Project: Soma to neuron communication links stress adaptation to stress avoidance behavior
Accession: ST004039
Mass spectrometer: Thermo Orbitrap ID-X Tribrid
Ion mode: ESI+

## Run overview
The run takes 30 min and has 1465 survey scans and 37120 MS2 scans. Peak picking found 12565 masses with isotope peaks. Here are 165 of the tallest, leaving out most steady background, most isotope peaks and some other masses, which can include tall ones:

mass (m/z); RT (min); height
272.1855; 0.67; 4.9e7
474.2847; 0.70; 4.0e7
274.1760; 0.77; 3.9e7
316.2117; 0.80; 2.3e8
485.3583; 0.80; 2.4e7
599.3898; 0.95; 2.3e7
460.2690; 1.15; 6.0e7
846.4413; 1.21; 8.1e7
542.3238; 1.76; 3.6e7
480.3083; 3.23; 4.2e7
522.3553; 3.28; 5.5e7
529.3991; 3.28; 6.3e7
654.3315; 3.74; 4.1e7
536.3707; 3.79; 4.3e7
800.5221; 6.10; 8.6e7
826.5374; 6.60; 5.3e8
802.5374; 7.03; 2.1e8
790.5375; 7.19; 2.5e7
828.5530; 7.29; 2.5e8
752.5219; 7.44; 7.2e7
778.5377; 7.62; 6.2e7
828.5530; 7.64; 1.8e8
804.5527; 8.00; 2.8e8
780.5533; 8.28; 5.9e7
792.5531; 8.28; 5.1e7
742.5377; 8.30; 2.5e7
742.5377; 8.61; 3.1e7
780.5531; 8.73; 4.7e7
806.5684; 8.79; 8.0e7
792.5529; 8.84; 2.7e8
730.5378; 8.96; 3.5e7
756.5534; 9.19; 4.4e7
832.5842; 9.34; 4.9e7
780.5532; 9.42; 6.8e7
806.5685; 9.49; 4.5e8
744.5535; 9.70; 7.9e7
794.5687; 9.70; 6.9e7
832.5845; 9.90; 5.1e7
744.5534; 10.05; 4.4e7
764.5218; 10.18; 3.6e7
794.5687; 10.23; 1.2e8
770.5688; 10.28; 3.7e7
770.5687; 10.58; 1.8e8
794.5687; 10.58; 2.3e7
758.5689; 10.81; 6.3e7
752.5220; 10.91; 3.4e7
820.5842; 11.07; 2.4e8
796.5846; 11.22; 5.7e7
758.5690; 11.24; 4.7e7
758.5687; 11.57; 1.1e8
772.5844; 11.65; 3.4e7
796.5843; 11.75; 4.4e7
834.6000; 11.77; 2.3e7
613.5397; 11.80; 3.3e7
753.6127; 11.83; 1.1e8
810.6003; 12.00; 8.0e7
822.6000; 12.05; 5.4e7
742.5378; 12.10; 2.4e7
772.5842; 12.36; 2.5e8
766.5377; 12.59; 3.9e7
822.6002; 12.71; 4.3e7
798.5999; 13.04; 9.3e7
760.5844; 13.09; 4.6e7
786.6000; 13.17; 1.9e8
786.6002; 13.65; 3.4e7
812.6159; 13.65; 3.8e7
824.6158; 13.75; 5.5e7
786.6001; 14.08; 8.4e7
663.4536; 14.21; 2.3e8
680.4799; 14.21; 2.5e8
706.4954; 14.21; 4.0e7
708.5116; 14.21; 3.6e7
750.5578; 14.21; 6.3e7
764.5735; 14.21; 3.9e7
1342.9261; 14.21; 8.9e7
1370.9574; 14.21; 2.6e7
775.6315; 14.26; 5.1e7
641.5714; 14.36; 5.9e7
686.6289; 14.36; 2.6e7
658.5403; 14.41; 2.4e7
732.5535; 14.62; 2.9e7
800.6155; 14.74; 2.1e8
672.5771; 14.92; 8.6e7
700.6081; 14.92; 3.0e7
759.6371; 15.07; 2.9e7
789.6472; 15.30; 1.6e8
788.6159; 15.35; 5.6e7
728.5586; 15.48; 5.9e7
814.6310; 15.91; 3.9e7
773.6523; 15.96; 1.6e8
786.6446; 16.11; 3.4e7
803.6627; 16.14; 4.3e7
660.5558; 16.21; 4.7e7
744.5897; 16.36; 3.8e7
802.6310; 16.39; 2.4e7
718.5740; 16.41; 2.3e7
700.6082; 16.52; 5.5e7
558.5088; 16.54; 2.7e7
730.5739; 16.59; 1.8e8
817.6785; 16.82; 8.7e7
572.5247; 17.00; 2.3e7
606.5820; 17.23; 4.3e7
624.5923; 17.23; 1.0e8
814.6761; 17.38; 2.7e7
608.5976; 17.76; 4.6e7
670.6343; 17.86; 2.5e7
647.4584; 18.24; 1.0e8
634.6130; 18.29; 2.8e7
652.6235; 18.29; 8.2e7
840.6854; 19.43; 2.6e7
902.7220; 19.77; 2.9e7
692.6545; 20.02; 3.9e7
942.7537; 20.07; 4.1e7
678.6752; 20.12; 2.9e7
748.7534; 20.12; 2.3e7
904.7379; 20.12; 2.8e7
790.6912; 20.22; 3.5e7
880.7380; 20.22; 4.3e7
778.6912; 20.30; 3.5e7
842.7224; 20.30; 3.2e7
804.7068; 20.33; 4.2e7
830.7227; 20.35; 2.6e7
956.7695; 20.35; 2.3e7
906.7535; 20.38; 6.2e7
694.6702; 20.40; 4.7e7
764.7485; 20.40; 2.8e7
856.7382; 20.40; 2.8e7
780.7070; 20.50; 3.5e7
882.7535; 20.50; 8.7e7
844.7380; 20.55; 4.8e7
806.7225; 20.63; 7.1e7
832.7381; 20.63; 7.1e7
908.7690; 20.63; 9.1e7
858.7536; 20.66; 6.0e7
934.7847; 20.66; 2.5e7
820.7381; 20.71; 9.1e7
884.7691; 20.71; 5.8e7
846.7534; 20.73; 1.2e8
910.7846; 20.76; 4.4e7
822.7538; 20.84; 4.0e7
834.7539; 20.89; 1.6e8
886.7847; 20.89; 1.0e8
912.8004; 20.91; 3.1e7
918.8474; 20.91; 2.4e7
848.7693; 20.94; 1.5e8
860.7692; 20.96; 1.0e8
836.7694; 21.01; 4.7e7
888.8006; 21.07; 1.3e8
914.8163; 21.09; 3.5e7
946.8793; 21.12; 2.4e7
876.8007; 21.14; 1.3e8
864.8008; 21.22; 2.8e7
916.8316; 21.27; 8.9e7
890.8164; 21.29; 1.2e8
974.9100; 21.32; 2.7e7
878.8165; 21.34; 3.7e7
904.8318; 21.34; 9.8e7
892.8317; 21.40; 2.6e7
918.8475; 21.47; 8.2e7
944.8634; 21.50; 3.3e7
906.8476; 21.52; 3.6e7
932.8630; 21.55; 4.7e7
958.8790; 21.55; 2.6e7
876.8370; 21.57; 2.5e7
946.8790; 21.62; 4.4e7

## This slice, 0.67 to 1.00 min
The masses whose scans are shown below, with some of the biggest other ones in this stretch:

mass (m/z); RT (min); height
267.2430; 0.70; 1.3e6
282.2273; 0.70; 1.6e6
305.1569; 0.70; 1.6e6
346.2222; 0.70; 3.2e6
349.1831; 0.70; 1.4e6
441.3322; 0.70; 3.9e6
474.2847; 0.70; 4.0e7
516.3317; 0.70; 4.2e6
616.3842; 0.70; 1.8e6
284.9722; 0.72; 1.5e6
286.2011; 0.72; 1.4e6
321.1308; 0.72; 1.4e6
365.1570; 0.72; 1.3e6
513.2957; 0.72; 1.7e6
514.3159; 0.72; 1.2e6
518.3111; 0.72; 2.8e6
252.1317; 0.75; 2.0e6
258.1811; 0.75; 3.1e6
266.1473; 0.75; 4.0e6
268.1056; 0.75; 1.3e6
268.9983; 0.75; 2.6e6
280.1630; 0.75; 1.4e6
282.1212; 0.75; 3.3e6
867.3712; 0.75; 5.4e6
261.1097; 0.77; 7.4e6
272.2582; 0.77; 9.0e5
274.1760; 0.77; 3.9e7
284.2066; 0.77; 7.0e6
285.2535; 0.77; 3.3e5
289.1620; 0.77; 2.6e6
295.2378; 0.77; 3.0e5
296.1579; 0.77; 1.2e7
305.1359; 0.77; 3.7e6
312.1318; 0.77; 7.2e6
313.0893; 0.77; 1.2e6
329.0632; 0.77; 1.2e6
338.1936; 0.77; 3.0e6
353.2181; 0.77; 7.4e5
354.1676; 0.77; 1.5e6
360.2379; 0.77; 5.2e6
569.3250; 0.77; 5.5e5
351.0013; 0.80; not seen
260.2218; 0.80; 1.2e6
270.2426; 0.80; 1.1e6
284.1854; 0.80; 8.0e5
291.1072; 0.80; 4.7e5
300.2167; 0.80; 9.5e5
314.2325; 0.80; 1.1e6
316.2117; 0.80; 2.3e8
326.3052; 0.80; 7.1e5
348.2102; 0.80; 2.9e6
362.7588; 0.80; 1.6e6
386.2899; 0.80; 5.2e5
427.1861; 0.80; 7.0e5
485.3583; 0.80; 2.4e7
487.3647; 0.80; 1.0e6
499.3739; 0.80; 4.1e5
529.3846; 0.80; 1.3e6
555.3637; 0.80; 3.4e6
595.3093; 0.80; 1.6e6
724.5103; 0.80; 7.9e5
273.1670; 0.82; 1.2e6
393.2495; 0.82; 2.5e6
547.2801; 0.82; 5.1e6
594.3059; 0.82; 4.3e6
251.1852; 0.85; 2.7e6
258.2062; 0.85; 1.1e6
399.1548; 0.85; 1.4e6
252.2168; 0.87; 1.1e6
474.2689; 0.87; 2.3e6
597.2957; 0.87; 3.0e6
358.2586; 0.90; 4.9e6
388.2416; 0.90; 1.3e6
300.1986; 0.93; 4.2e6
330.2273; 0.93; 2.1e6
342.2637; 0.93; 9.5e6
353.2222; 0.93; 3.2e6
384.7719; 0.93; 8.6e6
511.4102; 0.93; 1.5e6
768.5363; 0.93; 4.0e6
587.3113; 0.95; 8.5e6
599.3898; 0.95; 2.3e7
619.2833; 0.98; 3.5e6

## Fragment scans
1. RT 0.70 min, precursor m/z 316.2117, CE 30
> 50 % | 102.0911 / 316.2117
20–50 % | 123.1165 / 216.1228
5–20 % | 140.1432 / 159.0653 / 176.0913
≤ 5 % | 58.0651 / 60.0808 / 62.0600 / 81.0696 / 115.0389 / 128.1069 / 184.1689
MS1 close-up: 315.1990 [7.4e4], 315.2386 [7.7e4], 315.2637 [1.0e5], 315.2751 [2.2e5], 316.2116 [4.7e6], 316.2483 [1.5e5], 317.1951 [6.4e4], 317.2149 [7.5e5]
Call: Tentatively COC(=O)CCC(=O)OCCN1C(C)(C)CC(O)CC1(C)C (C16H29NO5, [M+H]+). (p = 0.61). Likely class: Fatty Acyls.
Peak formulas, by exact mass: 316.2117 = C16H30NO5+ precursor | 216.1228 = C10H18NO4+ | 184.1689 = C11H22NO+ | 176.0913 = C7H14NO4+ | 159.0653 = C7H11O4+ | 140.1432 = C9H18N+ | 123.1165 = C9H15+ | 115.0389 = C5H7O3+ | 102.0911 = C5H12NO+ | 62.0600 = C2H8NO+ | 60.0808 = C3H10N+ | 58.0651 = C3H8N+
Candidates for C16H29NO5 [M+H]+, with the chance of each: COC(=O)CCC(=O)OCCN1C(C)(C)CC(O)CC1(C)C (61%) | C=C(CC(=O)OC)OOCCN1C(C)(C)CC(O)CC1(C)C (7%) | COC(=O)CCC(=O)OCCN1C(C)(C)CCC(O)C1(C)C (5%) | something else (27%)

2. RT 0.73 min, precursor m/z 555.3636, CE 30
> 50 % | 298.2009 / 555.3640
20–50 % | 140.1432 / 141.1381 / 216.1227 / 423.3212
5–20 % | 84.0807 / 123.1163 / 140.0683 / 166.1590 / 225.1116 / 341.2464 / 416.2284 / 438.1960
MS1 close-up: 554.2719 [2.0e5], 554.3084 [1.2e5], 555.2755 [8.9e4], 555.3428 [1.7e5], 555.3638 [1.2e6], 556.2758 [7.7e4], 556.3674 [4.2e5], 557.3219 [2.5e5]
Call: Likely formula C29H50N2O8 ([M+H]+, ion C29H51N2O8+). This scan alone may not settle the call. (p = 0.83).
Peak formulas, by exact mass: 555.3640 = C29H51N2O8+ precursor | 423.3212 = C24H43N2O4+ | 298.2009 = C16H28NO4+ | 225.1116 = C12H17O4+ | 216.1227 = C10H18NO4+ | 166.1590 = C11H20N+ | 141.1381 = C8H17N2+ | 140.1432 = C9H18N+ | 123.1163 = C9H15+ | 84.0807 = C5H10N+

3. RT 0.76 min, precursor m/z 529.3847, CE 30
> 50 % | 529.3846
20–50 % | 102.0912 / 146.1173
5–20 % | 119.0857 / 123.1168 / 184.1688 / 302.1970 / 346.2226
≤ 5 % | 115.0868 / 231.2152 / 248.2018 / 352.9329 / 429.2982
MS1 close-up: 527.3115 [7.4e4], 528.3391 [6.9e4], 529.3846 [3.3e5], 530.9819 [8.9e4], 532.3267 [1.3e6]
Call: The ion is C28H53N2O7+. (p = 0.97).
Peak formulas, by exact mass: 529.3846 = C28H53N2O7+ precursor | 429.2982 = C27H41O4+ | 346.2226 = C17H32NO6+ | 184.1688 = C11H22NO+ | 146.1173 = C7H16NO2+ | 123.1168 = C9H15+ | 119.0857 = C9H11+ | 115.0868 = C5H11N2O+ | 102.0912 = C5H12NO+

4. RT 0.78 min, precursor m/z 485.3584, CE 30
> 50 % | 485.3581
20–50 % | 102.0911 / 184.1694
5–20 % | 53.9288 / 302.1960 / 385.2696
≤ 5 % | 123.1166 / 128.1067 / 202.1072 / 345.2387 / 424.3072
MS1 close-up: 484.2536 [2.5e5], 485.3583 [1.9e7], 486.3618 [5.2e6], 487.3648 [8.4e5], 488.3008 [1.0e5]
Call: Likely formula C26H48N2O6 ([M+H]+, ion C26H49N2O6+). (p = 0.99). Likely class: Piperidines.
Peak formulas, by exact mass: 485.3581 = C26H49N2O6+ precursor | 385.2696 = C20H37N2O5+ | 302.1960 = C15H28NO5+ | 184.1694 = C11H22NO+ | 128.1067 = C7H14NO+ | 123.1166 = C9H15+ | 102.0911 = C5H12NO+
Candidates for C26H48N2O6 [M+H]+, with the chance of each: CC1(C)CC(OC(=O)CCC(=O)OC2CC(C)(C)N(CCO)C(C)(C)C2)CC(C)(C)N1CCO (49%) | CCON1C(C)(C)CC(OC(=O)CCC(=O)OC2CC(C)(C)N(OCC)C(C)(C)C2)CC1(C)C (5%) | something else (46%)

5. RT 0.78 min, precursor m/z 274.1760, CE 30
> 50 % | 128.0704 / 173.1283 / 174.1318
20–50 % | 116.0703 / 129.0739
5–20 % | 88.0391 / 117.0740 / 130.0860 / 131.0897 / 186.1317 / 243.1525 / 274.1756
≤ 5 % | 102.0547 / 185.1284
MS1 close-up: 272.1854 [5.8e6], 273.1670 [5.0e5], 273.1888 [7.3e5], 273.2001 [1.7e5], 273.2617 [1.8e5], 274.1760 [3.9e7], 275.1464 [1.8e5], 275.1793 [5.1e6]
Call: Best ion formula, uncertain: C12H24N3O4+. This scan alone may not settle the call.

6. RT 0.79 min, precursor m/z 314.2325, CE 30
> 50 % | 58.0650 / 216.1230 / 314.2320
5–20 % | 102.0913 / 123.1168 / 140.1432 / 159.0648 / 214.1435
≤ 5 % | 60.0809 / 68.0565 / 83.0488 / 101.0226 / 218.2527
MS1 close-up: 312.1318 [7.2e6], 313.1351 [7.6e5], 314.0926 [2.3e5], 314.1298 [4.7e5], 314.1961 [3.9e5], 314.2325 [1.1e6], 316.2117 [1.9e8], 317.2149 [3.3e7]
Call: The ion is C17H32NO4+. (p = 1.00).
Peak formulas, by exact mass: 314.2320 = C17H32NO4+ precursor | 216.1230 = C10H18NO4+ (C7H14 lost) | 214.1435 = C11H20NO3+ | 159.0648 = C7H11O4+ | 140.1432 = C9H18N+ | 123.1168 = C9H15+ | 102.0913 = C5H12NO+ | 101.0226 = C4H5O3+ | 83.0488 = C5H7O+ | 60.0809 = C3H10N+ | 58.0650 = C3H8N+

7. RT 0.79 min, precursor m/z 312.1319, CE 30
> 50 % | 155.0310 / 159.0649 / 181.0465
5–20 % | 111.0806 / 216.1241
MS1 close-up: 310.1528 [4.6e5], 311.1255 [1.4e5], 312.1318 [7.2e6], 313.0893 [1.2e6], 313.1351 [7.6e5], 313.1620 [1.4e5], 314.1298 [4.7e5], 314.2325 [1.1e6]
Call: Elutes with scan 5, and the two masses fit one molecule, C12H23N3O4, as [M+H]+ there and [M+K]+ here. The ion is then C12H23KN3O4+.

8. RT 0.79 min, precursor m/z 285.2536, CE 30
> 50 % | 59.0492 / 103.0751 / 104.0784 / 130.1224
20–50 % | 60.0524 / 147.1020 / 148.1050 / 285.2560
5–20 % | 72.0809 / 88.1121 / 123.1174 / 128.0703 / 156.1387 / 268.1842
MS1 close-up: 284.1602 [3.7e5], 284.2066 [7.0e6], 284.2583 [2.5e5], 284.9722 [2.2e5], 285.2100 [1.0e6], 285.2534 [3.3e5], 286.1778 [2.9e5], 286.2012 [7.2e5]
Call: Best ion formula, uncertain: C16H33N2O2+. Another ion of the same compound would help confirm this. (p = 0.54) The spectrum may be mixed.
Peak formulas, by exact mass: 285.2560 = C16H33N2O2+ precursor | 156.1387 = C9H18NO+ | 130.1224 = C7H16NO+ | 128.0703 = C6H10NO2+ | 123.1174 = C9H15+ | 103.0751 = C5H11O2+ | 88.1121 = C5H14N+ | 72.0809 = C4H10N+ | 59.0492 = C3H7O+

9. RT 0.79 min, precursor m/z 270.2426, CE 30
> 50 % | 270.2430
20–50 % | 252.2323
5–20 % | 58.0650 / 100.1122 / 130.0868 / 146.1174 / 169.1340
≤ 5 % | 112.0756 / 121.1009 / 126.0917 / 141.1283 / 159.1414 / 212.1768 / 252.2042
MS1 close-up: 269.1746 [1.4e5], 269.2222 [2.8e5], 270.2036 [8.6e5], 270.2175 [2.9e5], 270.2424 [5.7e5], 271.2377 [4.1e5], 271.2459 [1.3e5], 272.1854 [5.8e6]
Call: Likely formula C16H31NO2 ([M+H]+, ion C16H32NO2+). (p = 0.84) The spectrum may be mixed.
Peak formulas, by exact mass: 270.2430 = C16H32NO2+ precursor | 252.2323 = C16H30NO+ (H2O lost) | 146.1174 = C7H16NO2+ | 130.0868 = C6H12NO2+ | 126.0917 = C7H12NO+ | 121.1009 = C9H13+ | 112.0756 = C6H10NO+ | 100.1122 = C6H14N+ | 58.0650 = C3H8N+

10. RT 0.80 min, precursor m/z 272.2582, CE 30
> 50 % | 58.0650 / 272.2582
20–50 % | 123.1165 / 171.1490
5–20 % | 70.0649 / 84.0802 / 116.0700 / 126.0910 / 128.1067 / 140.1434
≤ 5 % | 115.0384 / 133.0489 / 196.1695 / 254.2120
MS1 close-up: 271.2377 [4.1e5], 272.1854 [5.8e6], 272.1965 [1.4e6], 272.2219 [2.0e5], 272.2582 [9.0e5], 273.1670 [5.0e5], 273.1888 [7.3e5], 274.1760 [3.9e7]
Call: Likely formula C16H33NO2 ([M+H]+, ion C16H34NO2+). (p = 0.78) The spectrum may be mixed.
Peak formulas, by exact mass: 272.2582 = C16H34NO2+ precursor | 140.1434 = C9H18N+ | 128.1067 = C7H14NO+ | 126.0910 = C7H12NO+ | 123.1165 = C9H15+ | 116.0700 = C5H10NO2+ | 84.0802 = C5H10N+ | 70.0649 = C4H8N+ | 58.0650 = C3H8N+

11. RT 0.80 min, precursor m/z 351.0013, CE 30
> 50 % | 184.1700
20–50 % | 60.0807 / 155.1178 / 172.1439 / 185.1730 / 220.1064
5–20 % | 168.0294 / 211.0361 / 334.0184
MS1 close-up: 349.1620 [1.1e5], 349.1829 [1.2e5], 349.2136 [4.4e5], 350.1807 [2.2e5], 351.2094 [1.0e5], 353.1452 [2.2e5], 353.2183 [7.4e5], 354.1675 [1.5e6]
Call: Reads as salt cluster ion (C8H12O8Na5+). This scan alone may not settle the call. (p = 0.95)

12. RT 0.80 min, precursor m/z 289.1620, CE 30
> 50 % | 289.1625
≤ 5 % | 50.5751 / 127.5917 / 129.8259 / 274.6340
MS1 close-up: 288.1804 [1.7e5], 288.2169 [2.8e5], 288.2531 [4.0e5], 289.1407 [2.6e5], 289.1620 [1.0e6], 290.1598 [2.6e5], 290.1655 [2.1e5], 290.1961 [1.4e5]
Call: The ion is C12H26NaO6+. Another ion of the same compound would help confirm this.

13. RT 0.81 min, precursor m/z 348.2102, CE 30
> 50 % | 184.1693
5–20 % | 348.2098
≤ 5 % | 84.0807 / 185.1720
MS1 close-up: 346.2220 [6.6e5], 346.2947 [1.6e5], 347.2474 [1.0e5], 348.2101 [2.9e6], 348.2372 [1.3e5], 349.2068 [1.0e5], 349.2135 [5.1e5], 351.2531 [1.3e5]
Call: Candidate ion formulas, none certain: C19H30N3OS+ 0.79. If right, neutral C19H29N3OS, [M+H]+. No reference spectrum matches.

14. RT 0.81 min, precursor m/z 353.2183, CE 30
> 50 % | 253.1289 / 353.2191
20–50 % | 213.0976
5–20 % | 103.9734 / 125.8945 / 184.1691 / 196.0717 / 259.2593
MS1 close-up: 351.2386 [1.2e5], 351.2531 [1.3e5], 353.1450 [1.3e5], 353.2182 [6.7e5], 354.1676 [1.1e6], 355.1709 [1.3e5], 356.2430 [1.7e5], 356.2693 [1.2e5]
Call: Candidate ion formulas, none certain: C17H29N4O4+ 0.72. If right, neutral C17H28N4O4, [M+H]+. If C17H29N4O4+: fragment formulas: 253.1289 C11H17N4O3+, 213.0976 C8H13N4O3+, 196.0717 C8H10N3O3+, 184.1691 C11H22NO+. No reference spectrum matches.

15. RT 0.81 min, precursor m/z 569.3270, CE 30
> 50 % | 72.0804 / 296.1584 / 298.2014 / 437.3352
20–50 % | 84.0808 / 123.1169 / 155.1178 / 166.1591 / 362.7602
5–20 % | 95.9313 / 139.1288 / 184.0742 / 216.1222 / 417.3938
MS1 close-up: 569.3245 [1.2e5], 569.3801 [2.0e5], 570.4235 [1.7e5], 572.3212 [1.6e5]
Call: Appears at about the same time as scan 5, and the two masses fit one molecule, C12H23N3O4, as [M+H]+ there and [2M+Na]+ here. Going by this scan only: By mass alone: 166.1591 C11H20N+, 155.1178 C8H15N2O+, 123.1169 C9H15+, 84.0808 C5H10N+, 72.0804 C4H10N+. Candidate ion formulas, none certain: C24H46N6NaO8+ 0.15. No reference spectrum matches. The spectrum may be mixed.

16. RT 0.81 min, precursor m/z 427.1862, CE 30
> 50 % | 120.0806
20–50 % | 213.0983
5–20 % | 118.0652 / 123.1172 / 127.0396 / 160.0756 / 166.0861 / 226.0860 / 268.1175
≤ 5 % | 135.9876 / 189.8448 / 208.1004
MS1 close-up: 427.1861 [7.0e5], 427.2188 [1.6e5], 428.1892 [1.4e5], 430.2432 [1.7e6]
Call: By mass alone: 166.0861 C9H12NO2+, 120.0806 C8H10N+, 118.0652 C8H8N+. No formula scored well. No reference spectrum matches.

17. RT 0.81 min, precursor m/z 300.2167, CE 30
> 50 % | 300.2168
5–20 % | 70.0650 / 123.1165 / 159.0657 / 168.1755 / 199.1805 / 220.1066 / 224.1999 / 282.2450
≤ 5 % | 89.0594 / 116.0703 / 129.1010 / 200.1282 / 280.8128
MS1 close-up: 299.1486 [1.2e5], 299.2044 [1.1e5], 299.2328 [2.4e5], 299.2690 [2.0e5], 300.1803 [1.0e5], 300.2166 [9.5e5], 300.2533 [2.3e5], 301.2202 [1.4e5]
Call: Best ion formula, uncertain: C16H30NO4+.

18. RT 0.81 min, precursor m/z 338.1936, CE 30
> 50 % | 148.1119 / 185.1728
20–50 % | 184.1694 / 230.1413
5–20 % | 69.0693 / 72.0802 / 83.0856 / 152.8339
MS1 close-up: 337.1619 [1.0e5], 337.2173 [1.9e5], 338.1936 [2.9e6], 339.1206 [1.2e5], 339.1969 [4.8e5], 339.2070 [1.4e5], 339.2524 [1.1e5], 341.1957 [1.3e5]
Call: Comes out with scan 1, and the two masses fit one molecule, C16H29NO5, as [M+H]+ there and [M+Na]+ here. That would make the ion C16H29NNaO5+.

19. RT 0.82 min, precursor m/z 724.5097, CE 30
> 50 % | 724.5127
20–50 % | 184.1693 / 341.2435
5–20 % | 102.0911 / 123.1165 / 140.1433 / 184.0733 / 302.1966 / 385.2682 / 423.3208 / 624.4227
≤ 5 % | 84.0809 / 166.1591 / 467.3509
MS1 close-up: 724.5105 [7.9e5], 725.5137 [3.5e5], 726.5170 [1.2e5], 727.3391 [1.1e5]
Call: By mass alone: 166.1591 C11H20N+, 140.1433 C9H18N+, 123.1165 C9H15+, 102.0911 C5H12NO+, 84.0809 C5H10N+. No formula scored well. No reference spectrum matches.

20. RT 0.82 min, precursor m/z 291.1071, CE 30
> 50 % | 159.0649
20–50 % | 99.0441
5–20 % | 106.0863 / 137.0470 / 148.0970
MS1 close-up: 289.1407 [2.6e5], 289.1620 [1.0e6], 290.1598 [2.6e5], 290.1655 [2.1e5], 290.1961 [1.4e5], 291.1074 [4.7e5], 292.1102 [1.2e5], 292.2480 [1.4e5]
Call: The ion is C12H19O8+. This scan alone may not settle the call. (p = 0.93).
Peak formulas, by exact mass: 159.0649 = C7H11O4+ | 99.0441 = C5H7O2+

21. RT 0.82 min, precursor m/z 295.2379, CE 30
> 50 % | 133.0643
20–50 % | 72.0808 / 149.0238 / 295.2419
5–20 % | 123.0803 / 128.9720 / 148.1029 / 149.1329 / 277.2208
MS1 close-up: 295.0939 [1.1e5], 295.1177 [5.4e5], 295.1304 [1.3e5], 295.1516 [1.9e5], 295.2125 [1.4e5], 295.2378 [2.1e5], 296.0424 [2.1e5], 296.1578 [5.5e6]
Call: Best ion formula, uncertain: C17H31N2O2+. (p = 0.56) The spectrum may be mixed.
Peak formulas, by exact mass: 149.1329 = C11H17+ | 133.0643 = C9H9O+ | 123.0803 = C8H11O+ | 72.0808 = C4H10N+

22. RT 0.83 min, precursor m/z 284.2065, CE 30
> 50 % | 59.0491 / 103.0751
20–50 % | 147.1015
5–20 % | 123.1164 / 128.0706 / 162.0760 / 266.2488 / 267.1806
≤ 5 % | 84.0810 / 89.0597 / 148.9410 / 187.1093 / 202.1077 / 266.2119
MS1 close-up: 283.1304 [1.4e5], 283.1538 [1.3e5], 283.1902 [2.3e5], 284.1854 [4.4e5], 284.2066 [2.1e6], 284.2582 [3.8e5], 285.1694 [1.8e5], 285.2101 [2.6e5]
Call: Comes out with scan 12, and the two masses fit one molecule, C12H26O6, as [M+Na]+ there and [M+NH4]+ here. Likely 2,5,8,11,14,17-Hexaoxaoctadecane, COCCOCCOCCOCCOCCOC (C12H26O6, [M+NH4]+). (p = 0.84). Likely class: Organooxygen compounds.
Peak formulas, by exact mass: 267.1806 = C12H27O6+ (NH3 lost) | 147.1015 = C7H15O3+ from *CCOCCOCCOC | 123.1164 = C9H15+ | 103.0751 = C5H11O2+ from *CCOCCOC | 59.0491 = C3H7O+
Candidates for C12H26O6 [M+NH4]+, with the chance of each: 2,5,8,11,14,17-Hexaoxaoctadecane, COCCOCCOCCOCCOCCOC (84%) | something else (16%)

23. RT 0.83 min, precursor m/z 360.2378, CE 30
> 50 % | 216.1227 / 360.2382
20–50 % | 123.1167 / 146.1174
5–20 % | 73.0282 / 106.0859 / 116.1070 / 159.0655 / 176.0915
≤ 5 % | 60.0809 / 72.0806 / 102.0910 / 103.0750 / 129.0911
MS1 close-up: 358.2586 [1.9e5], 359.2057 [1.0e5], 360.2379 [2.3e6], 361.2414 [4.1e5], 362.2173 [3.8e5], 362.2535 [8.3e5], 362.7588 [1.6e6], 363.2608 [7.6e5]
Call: Likely formula C18H33NO6 ([M+H]+, ion C18H34NO6+). (p = 0.86).
Peak formulas, by exact mass: 360.2382 = C18H34NO6+ precursor | 216.1227 = C10H18NO4+ | 176.0915 = C7H14NO4+ | 159.0655 = C7H11O4+ | 146.1174 = C7H16NO2+ | 129.0911 = C7H13O2+ | 123.1167 = C9H15+ | 116.1070 = C6H14NO+ | 106.0859 = C4H12NO2+ | 103.0750 = C5H11O2+ | 102.0910 = C5H12NO+ | 73.0282 = C3H5O2+ | 72.0806 = C4H10N+ | 60.0809 = C3H10N+
Candidates for C18H33NO6 [M+H]+, with the chance of each: COC(=O)CCC(=O)OC1CC(C)(C)N(OCC(C)(C)O)C(C)(C)C1 (34%) | CC(C)(O)CON1C(C)(C)CC(OC(=O)CCCC(=O)O)CC1(C)C (11%) | something else (55%)

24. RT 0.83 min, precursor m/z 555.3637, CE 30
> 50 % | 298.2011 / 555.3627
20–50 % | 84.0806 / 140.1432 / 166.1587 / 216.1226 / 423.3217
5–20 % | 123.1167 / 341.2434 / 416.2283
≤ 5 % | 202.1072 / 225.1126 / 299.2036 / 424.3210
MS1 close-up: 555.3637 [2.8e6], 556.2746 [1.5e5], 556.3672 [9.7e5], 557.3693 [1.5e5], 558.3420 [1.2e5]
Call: Likely formula C29H50N2O8 ([M+H]+, ion C29H51N2O8+). This scan alone may not settle the call. (p = 0.83).
Peak formulas, by exact mass: 555.3627 = C29H51N2O8+ precursor | 424.3210 = C28H42NO2+ | 423.3217 = C24H43N2O4+ | 341.2434 = C18H33N2O4+ | 298.2011 = C16H28NO4+ | 225.1126 = C12H17O4+ | 216.1226 = C10H18NO4+ | 202.1072 = C9H16NO4+ | 166.1587 = C11H20N+ | 140.1432 = C9H18N+ | 123.1167 = C9H15+ | 84.0806 = C5H10N+

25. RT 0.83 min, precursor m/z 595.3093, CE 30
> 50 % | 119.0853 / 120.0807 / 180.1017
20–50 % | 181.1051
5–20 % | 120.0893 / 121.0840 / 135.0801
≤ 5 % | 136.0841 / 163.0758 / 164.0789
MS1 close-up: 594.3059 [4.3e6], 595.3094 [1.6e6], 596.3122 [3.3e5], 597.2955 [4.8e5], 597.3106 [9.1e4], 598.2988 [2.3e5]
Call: By mass alone: 135.0801 C9H11O+, 120.0807 C8H10N+, 119.0853 C9H11+. Candidate ion formulas, none certain: C25H48N4O10P+ 0.31. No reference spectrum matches.

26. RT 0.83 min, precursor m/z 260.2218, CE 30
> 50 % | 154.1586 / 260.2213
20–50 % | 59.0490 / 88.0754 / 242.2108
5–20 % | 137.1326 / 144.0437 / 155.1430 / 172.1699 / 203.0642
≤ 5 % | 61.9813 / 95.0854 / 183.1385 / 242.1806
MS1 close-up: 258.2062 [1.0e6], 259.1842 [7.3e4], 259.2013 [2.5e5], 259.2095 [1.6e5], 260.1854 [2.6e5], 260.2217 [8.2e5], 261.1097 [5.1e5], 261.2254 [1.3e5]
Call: Likely formula C14H29NO3 ([M+H]+, ion C14H30NO3+). (p = 0.75).
Peak formulas, by exact mass: 260.2213 = C14H30NO3+ precursor | 242.2108 = C14H28NO2+ (H2O lost) | 183.1385 = C11H19O2+ | 172.1699 = C10H22NO+ (C4H8O2 lost) | 155.1430 = C10H19O+ | 154.1586 = C10H20N+ | 137.1326 = C10H17+ | 95.0854 = C7H11+ | 88.0754 = C4H10NO+ | 59.0490 = C3H7O+

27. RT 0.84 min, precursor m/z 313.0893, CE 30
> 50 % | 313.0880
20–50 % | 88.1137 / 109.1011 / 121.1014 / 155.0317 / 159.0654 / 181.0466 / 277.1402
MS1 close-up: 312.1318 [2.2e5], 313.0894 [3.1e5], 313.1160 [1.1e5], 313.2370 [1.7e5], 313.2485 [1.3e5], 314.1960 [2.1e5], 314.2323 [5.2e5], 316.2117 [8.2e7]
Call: Comes out with scan 20, and together they fit one molecule, C12H18O8, as [M+H]+ there and [M+Na]+ here. That would make the ion C12H18NaO8+.
Peak formulas, by exact mass: 313.0880 = C12H18NaO8+ precursor | 181.0466 = C7H10NaO4+ | 159.0654 = C7H11O4+ | 155.0317 = C5H8NaO4+ | 121.1014 = C9H13+ | 109.1011 = C8H13+
Candidates for C12H18O8 [M+Na]+, with the chance of each: 2-(2-acetyloxypropanoyloxy)ethyl 2-acetyloxypropanoate, CC(=O)OC(C)C(=O)OCCOC(=O)C(C)OC(C)=O (26%) | COC(=O)C(C)OC(=O)C(C)OC(=O)C(C)OC(C)=O (4%) | something else (70%)

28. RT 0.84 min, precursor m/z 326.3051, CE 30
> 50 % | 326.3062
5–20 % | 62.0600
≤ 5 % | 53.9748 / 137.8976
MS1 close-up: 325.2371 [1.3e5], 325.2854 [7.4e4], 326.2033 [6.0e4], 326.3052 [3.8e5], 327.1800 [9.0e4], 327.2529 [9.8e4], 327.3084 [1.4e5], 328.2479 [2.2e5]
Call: Probably NAE 18:1, C20H39NO2, as [M+H]+. (p = 0.81).
Peak formulas, by exact mass: 326.3062 = C20H40NO2+ precursor | 62.0600 = C2H8NO+

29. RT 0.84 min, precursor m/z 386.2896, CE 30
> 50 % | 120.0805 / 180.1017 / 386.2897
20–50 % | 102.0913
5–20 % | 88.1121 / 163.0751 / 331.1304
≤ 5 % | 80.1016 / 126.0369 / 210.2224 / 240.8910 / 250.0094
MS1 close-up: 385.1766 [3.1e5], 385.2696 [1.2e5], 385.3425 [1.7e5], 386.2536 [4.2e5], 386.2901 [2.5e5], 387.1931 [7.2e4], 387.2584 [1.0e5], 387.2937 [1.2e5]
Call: Best ion formula, uncertain: C21H40NO5+. This scan alone may not settle the call. (p = 0.88) The spectrum may be mixed.
Peak formulas, by exact mass: 386.2897 = C21H40NO5+ precursor | 180.1017 = C10H14NO2+ | 163.0751 = C10H11O2+ | 120.0805 = C8H10N+ | 102.0913 = C5H12NO+ | 88.1121 = C5H14N+

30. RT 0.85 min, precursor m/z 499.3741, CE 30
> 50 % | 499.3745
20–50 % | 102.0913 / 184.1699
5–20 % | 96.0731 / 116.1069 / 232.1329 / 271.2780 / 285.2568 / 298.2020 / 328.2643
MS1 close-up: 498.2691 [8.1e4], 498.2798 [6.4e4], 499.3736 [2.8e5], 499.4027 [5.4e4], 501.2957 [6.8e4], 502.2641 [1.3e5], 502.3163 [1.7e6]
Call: Best ion formula, uncertain: C27H51N2O6+. This scan alone may not settle the call. (p = 0.84).
Peak formulas, by exact mass: 499.3745 = C27H51N2O6+ precursor | 232.1329 = C14H18NO2+ | 184.1699 = C11H22NO+ | 116.1069 = C6H14NO+ | 102.0913 = C5H12NO+

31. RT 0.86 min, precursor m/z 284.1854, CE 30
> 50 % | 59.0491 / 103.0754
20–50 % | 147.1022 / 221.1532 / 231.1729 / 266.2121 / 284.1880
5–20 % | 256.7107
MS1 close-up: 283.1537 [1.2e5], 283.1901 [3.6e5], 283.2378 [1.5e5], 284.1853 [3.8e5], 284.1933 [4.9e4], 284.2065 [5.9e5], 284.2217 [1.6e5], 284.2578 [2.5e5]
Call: Best ion formula, uncertain: C15H26NO4+. (p = 0.70) The spectrum may be mixed.
Peak formulas, by exact mass: 284.1880 = C15H26NO4+ precursor | 221.1532 = C14H21O2+ (CH5NO2 lost) | 147.1022 = C7H15O3+ | 103.0754 = C5H11O2+ | 59.0491 = C3H7O+

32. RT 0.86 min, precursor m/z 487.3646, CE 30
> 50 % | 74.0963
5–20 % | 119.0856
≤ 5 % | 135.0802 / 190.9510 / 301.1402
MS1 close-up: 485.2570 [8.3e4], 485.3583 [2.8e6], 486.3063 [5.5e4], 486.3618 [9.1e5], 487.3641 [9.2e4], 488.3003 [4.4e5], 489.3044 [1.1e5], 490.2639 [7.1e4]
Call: By mass alone: 119.0856 C9H11+, 74.0963 C4H12N+. Candidate ion formulas, none certain: C28H47N4O3+ 0.17. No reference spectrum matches.

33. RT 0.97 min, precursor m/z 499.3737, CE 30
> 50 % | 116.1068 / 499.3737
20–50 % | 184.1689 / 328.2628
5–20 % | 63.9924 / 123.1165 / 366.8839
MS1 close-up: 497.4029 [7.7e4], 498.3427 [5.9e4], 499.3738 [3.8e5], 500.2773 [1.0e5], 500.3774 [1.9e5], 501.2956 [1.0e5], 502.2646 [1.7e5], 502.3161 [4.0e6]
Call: Likely formula C27H50N2O6 ([M+H]+, ion C27H51N2O6+). (p = 0.89).
Peak formulas, by exact mass: 499.3737 = C27H51N2O6+ precursor | 184.1689 = C11H22NO+ | 123.1165 = C9H15+ | 116.1068 = C6H14NO+

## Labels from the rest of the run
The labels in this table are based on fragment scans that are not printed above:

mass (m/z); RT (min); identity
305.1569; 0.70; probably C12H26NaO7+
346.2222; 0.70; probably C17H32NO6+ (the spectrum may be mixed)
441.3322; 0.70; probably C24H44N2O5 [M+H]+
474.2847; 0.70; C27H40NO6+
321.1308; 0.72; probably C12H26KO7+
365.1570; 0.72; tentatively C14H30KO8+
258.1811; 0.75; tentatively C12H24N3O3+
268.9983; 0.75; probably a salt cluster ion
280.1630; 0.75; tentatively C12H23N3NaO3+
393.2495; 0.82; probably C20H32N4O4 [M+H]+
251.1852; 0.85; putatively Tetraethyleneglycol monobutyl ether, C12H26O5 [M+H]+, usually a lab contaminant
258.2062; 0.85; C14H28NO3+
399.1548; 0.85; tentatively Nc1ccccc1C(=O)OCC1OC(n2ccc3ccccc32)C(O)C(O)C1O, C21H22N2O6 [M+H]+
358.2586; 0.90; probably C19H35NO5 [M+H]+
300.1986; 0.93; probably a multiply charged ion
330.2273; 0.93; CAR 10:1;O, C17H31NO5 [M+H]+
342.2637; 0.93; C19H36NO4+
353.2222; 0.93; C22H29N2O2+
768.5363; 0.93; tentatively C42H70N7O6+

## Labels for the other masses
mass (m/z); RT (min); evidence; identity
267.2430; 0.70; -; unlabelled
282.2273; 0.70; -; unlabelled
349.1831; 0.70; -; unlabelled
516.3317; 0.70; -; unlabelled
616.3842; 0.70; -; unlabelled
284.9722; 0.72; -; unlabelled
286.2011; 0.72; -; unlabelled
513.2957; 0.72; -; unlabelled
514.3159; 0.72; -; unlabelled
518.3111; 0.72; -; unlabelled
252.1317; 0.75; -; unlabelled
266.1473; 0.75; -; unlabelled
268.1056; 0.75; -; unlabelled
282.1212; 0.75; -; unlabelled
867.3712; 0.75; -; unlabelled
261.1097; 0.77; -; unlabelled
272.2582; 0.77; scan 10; probably C16H33NO2 [M+H]+ (the spectrum may be mixed)
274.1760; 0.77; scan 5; tentatively C12H24N3O4+, which with 296.1579, 312.1318 and 569.3250 fits [M+H]+ of C12H23N3O4
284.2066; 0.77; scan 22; likely 2,5,8,11,14,17-Hexaoxaoctadecane, C12H26O6 [M+NH4]+, usually a lab contaminant
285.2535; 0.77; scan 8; tentatively C16H33N2O2+ (the spectrum may be mixed)
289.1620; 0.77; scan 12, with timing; probably [M+Na]+ of the molecule that gives 284.2066 (likely 2,5,8,11,14,17-Hexaoxaoctadecane), usually a lab contaminant
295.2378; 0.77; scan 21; tentatively C17H31N2O2+ (the spectrum may be mixed)
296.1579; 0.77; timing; probably [M+Na]+ of the molecule that gives 274.1760 (tentatively C12H23N3O4)
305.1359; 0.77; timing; probably [M+K]+ of the molecule that gives 284.2066 (likely 2,5,8,11,14,17-Hexaoxaoctadecane), usually a lab contaminant
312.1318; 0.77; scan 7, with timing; probably [M+K]+ of the molecule that gives 274.1760 (tentatively C12H23N3O4)
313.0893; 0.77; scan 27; tentatively C12H18NaO8+ (the spectrum may be mixed), which with 291.1072 and 329.0632 fits [M+Na]+ of C12H18O8
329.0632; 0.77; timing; probably [M+K]+ of the molecule that gives 313.0893 (tentatively C12H18O8)
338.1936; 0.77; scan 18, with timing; probably [M+Na]+ of the molecule that gives 316.2117 (tentatively COC(=O)CCC(=O)OCCN1C(C)(C)CC(O)CC1(C)C), usually a lab contaminant
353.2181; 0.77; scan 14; unlabelled
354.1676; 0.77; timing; probably [M+K]+ of the molecule that gives 316.2117 (tentatively COC(=O)CCC(=O)OCCN1C(C)(C)CC(O)CC1(C)C), usually a lab contaminant
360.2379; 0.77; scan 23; probably C18H33NO6 [M+H]+
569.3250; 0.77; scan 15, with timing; probably [2M+Na]+ of the molecule that gives 274.1760 (tentatively C12H23N3O4)
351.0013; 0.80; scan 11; probably a salt cluster ion (not in the survey scan, so doubtful)
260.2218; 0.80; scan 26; probably C14H29NO3 [M+H]+
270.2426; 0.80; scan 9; probably C16H31NO2 [M+H]+ (the spectrum may be mixed)
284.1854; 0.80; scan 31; tentatively C15H26NO4+ (the spectrum may be mixed)
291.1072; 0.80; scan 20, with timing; probably [M+H]+ of the molecule that gives 313.0893 (tentatively C12H18O8)
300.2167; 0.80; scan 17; tentatively C16H30NO4+
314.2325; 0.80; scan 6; C17H32NO4+
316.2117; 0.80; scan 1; tentatively COC(=O)CCC(=O)OCCN1C(C)(C)CC(O)CC1(C)C, C16H29NO5 [M+H]+, usually a lab contaminant
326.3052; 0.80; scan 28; likely NAE 18:1, C20H39NO2 [M+H]+
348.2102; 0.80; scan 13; unlabelled
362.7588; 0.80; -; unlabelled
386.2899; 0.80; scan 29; tentatively C21H40NO5+ (the spectrum may be mixed)
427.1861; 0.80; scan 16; unlabelled
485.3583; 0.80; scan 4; probably C26H48N2O6 [M+H]+
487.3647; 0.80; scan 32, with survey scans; probably an isotope peak of 485.3583
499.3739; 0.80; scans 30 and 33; probably C27H50N2O6 [M+H]+
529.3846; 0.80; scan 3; C28H53N2O7+
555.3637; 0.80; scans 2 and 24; probably C29H50N2O8 [M+H]+
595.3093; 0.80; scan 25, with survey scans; probably an isotope peak of 594.3059
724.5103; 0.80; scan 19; unlabelled
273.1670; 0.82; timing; probably [M+Na]+ of the molecule that gives 251.1852 (putatively Tetraethyleneglycol monobutyl ether), usually a lab contaminant
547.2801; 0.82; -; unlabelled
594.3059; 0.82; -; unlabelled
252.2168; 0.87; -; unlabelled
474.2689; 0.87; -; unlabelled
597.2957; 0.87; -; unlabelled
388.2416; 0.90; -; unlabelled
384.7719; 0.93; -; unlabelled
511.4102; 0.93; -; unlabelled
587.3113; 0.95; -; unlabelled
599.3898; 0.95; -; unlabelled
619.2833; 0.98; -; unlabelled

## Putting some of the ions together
- At 0.77 min, 3 masses probably come from one molecule, likely 2,5,8,11,14,17-Hexaoxaoctadecane (C12H26O6), usually a lab contaminant: 284.2066 [M+NH4]+, 289.1620 [M+Na]+ and 305.1359 [M+K]+.
- At 0.77 min, 4 masses probably come from one molecule, C12H23N3O4: 274.1760 [M+H]+, 296.1579 [M+Na]+, 312.1318 [M+K]+ and 569.3250 [2M+Na]+.
- At 0.77 min, 3 masses probably come from one molecule, C12H18O8: 313.0893 [M+Na]+, 291.1072 [M+H]+ and 329.0632 [M+K]+.
- At 0.80 min, 3 masses probably come from one molecule, tentatively COC(=O)CCC(=O)OCCN1C(C)(C)CC(O)CC1(C)C (C16H29NO5), usually a lab contaminant: 316.2117 [M+H]+, 338.1936 [M+Na]+ and 354.1676 [M+K]+.
- At 0.85 min, 2 masses probably come from one molecule, putatively Tetraethyleneglycol monobutyl ether (C12H26O5), usually a lab contaminant: 251.1852 [M+H]+ and 273.1670 [M+Na]+.